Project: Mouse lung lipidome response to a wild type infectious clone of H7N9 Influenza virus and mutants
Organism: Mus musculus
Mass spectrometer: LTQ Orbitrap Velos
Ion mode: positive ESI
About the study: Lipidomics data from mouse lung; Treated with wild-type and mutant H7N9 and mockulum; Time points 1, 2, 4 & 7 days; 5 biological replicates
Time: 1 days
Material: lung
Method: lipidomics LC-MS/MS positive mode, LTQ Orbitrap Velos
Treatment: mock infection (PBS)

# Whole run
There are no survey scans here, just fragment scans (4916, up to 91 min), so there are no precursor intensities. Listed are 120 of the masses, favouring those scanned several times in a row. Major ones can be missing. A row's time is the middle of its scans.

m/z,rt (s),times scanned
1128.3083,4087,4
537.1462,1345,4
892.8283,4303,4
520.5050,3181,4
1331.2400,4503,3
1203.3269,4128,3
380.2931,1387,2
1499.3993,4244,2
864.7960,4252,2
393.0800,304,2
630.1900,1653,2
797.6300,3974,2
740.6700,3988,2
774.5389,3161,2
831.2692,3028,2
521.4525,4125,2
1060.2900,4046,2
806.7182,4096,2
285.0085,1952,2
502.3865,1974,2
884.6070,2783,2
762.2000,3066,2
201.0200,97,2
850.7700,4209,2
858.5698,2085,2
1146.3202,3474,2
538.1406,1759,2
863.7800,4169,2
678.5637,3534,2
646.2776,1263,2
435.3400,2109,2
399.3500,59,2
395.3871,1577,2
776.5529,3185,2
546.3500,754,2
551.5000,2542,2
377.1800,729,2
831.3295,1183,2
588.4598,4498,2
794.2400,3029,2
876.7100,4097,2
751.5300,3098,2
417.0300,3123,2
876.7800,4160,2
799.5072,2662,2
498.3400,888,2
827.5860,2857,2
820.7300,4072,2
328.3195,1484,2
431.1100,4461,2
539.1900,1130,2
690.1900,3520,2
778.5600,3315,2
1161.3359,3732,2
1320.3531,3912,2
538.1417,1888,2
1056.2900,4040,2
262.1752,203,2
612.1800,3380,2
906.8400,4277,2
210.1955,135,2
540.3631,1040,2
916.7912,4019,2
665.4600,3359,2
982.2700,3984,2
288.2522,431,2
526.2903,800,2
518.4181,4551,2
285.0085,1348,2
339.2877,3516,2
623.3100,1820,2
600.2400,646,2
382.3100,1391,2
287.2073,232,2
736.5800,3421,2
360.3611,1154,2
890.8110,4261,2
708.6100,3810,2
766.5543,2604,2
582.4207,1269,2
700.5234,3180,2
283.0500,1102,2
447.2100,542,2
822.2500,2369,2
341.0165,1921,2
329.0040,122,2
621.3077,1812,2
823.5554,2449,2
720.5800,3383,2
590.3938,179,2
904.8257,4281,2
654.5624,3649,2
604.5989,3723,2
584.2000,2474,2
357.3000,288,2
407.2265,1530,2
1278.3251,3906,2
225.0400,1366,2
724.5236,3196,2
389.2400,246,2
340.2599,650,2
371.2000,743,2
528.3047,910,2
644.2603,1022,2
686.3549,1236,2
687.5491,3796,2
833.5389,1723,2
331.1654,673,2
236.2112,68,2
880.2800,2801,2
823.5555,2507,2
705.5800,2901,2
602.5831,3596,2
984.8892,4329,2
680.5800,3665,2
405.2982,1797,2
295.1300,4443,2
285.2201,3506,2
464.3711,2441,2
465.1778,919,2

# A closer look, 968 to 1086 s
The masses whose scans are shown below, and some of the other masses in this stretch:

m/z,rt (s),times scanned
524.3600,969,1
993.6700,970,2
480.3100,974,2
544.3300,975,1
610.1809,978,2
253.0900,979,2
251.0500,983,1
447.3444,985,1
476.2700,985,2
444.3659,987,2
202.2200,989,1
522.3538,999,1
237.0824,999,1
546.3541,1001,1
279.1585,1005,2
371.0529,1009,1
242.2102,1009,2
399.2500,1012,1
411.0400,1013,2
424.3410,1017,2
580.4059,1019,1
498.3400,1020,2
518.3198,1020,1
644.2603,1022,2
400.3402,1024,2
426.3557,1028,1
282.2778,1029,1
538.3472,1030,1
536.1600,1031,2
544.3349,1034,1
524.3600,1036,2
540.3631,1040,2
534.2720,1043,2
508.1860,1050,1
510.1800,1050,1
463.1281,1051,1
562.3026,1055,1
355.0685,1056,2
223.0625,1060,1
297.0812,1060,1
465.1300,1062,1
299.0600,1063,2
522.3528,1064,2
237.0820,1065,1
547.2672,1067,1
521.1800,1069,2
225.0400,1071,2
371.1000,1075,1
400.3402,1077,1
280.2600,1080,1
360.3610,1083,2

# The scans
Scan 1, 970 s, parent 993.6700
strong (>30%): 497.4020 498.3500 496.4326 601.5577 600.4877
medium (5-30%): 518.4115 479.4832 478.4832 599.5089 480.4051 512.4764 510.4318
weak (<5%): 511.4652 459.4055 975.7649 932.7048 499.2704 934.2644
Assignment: Ion formula probably C48H101N2O14P2+. What was isolated is the M+2 isotope of that ion.

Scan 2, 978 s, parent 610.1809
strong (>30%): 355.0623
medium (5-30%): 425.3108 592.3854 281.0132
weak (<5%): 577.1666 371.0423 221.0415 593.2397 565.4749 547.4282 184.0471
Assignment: Reads as siloxane background ion. This scan alone may not settle the call.

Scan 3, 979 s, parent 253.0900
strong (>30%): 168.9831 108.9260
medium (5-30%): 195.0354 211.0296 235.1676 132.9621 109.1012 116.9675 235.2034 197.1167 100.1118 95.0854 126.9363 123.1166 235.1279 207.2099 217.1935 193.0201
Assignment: By mass alone: 123.1166 C9H15+, 109.1012 C8H13+, 95.0854 C7H11+.

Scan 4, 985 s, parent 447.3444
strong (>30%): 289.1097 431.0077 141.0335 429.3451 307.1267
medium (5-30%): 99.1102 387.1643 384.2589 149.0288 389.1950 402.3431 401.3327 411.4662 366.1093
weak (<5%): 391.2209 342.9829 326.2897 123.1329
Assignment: Ion formula probably C28H47O4+. Much of the strong signal is not assigned to this ion.

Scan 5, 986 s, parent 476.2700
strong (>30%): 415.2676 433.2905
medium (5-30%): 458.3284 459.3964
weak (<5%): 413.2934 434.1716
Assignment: Composition C21H44NNaO7P+; not identified further. This scan alone may not settle the call. Much of the strong signal is not assigned to this ion.

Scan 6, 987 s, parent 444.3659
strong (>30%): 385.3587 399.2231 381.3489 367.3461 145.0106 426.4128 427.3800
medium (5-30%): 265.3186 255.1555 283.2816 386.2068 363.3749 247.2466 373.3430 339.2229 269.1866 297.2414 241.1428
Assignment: Ion formula probably C25H50NO5+. This scan alone may not settle the call.

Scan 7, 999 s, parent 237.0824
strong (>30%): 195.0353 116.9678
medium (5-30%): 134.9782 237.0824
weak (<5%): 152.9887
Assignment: Reads as inorganic or metal-containing ion.

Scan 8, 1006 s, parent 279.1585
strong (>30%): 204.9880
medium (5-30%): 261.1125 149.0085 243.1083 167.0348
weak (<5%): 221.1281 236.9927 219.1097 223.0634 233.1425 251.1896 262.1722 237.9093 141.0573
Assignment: Composition C16H23O4+; not identified further. This scan alone may not settle the call. Much of the strong signal is not assigned to this ion.

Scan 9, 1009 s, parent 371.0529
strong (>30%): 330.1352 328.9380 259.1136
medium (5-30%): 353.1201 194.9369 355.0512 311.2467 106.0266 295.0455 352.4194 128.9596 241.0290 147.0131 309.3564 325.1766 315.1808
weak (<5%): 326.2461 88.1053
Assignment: Reads as metal adduct ion. This scan alone may not settle the call.

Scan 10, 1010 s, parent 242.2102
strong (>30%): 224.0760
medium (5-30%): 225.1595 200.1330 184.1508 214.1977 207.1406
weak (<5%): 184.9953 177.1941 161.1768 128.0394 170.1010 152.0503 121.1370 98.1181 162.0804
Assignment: Ion formula probably C14H28NO2+. Much of the strong signal is not assigned to this ion.

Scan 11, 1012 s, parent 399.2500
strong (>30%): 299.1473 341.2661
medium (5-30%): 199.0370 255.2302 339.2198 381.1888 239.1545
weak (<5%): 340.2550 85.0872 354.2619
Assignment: Composition C18H40O7P+; not identified further. This scan alone may not settle the call. Much of the strong signal is not assigned to this ion.

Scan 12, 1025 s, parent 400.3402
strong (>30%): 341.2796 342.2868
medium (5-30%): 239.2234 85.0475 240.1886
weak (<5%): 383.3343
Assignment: Ion formula probably C23H46NO4+. This scan alone may not settle the call. Much of the strong signal is not assigned to this ion.

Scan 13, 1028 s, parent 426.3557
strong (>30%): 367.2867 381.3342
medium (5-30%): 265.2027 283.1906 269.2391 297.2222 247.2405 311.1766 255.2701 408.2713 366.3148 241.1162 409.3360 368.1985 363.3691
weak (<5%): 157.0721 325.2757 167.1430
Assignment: Ion formula probably C25H48NO4+.

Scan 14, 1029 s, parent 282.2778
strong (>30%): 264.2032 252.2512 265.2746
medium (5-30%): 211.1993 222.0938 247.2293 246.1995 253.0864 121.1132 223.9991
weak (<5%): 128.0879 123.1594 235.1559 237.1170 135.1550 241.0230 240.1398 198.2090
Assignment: Ion formula probably C18H36NO+. Much of the strong signal is not assigned to this ion.

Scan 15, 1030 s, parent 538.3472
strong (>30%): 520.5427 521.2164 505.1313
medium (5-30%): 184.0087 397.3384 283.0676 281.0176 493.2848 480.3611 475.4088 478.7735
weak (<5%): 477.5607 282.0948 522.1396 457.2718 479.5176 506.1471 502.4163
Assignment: Ion formula probably C26H53NO8P+. Much of the strong signal is not assigned to this ion.

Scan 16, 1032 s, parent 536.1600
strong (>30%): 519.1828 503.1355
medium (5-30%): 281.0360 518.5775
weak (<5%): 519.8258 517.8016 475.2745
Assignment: Reads as siloxane background ion. This scan alone may not settle the call.

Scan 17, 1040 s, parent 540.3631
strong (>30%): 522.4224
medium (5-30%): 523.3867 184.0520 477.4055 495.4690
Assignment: Composition C26H55NO8P+; not identified further. This scan alone may not settle the call. Much of the strong signal is not assigned to this ion.

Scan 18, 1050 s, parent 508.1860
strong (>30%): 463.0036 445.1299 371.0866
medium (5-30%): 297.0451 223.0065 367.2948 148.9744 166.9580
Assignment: Reads as siloxane background ion. This scan alone may not settle the call.

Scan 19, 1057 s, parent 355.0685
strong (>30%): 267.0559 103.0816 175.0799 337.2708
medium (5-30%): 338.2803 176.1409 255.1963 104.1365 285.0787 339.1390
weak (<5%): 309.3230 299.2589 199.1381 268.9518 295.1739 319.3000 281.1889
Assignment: Reads as siloxane background ion. This scan alone may not settle the call.

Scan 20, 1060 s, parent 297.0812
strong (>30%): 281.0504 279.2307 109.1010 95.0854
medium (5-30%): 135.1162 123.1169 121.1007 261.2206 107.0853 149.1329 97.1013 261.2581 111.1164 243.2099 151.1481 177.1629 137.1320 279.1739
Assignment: Reads as siloxane background ion. This scan alone may not settle the call.

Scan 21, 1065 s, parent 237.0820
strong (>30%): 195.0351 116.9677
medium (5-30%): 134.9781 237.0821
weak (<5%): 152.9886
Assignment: Reads as inorganic or metal-containing ion.

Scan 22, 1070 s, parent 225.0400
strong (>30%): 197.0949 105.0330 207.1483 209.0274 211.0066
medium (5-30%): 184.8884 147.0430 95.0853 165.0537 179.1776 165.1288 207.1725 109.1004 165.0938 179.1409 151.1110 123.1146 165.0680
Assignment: Not annotated.

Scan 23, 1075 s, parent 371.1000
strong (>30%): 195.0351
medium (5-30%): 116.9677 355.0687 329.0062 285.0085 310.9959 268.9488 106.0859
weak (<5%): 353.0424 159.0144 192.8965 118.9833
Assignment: Reads as siloxane background ion. This scan alone may not settle the call.

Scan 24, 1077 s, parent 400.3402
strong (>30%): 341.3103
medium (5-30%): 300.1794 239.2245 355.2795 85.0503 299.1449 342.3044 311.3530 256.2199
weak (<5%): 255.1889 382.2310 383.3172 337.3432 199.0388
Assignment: Ion formula probably C23H46NO4+. This scan alone may not settle the call. Much of the strong signal is not assigned to this ion.

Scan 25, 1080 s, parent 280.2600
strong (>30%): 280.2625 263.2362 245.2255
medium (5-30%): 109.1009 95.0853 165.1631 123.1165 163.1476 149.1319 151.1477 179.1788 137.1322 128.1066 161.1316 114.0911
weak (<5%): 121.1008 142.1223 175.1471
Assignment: Ion formula probably C18H34NO+.
Fragment ions: m/z 280.2625 C18H34NO+ (precursor) | m/z 263.2362 C18H31O+ (loss of NH3) | m/z 245.2255 C18H29+ (loss of H2O + NH3) | m/z 179.1788 C13H23+ | m/z 165.1631 C12H21+ | m/z 163.1476 C12H19+ | m/z 151.1477 C11H19+ | m/z 149.1319 C11H17+ | m/z 142.1223 C8H16NO+ | m/z 137.1322 C10H17+ | m/z 128.1066 C7H14NO+ | m/z 123.1165 C9H15+ | m/z 121.1008 C9H13+ | m/z 114.0911 C6H12NO+ | m/z 109.1009 C8H13+ | m/z 95.0853 C7H11+

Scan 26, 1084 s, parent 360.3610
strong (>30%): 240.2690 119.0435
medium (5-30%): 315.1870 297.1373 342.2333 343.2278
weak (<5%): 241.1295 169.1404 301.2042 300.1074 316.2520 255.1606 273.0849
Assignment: Composition C25H46N+; not identified further.

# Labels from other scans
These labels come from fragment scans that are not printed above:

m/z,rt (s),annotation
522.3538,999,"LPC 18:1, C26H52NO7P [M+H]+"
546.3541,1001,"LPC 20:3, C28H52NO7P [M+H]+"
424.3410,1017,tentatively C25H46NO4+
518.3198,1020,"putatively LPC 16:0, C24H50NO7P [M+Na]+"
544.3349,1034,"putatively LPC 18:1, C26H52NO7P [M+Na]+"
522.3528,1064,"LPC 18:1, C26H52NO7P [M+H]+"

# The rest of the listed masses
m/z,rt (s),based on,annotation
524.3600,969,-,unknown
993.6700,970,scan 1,perhaps an isotope peak of C48H101N2O14P2+
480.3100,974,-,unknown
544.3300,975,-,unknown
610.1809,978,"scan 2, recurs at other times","probably a siloxane background ion (perhaps background, or a peak's tail)"
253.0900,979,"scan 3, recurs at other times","unknown (perhaps background, or a peak's tail)"
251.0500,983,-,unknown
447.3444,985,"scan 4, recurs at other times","tentatively C28H47O4+ (the spectrum may be mixed) (perhaps background, or a peak's tail)"
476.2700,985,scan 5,probably C21H44NNaO7P+ (the spectrum may be mixed)
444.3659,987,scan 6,tentatively C25H50NO5+
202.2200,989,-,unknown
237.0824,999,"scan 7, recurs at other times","probably an inorganic or metal-containing ion (perhaps background, or a peak's tail)"
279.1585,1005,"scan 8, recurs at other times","probably C16H23O4+ (the spectrum may be mixed) (perhaps background, or a peak's tail)"
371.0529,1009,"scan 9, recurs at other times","probably a metal adduct ion (perhaps background, or a peak's tail)"
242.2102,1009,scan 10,tentatively C14H28NO2+ (the spectrum may be mixed)
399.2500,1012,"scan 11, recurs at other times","probably C18H40O7P+ (the spectrum may be mixed) (perhaps background, or a peak's tail)"
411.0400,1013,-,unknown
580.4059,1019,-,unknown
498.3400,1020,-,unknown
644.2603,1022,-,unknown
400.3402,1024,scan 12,tentatively C23H46NO4+ (the spectrum may be mixed)
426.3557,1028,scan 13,tentatively C25H48NO4+
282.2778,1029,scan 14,tentatively C18H36NO+ (the spectrum may be mixed)
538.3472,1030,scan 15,tentatively C26H53NO8P+ (the spectrum may be mixed)
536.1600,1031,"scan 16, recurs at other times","probably a siloxane background ion (perhaps background, or a peak's tail)"
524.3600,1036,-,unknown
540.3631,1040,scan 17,probably C26H55NO8P+ (the spectrum may be mixed)
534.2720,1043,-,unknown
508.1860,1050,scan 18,probably a siloxane background ion
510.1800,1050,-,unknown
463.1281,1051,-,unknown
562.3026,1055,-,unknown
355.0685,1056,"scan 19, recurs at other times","probably a siloxane background ion (perhaps background, or a peak's tail)"
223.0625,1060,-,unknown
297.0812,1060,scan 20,probably a siloxane background ion
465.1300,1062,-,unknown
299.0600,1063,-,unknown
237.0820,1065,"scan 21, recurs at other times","probably an inorganic or metal-containing ion (perhaps background, or a peak's tail)"
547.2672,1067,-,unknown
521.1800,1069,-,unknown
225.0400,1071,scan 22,unknown
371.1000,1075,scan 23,probably a siloxane background ion
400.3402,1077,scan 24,tentatively C23H46NO4+ (the spectrum may be mixed)
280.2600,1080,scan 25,tentatively C18H34NO+
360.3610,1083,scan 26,probably C25H46N+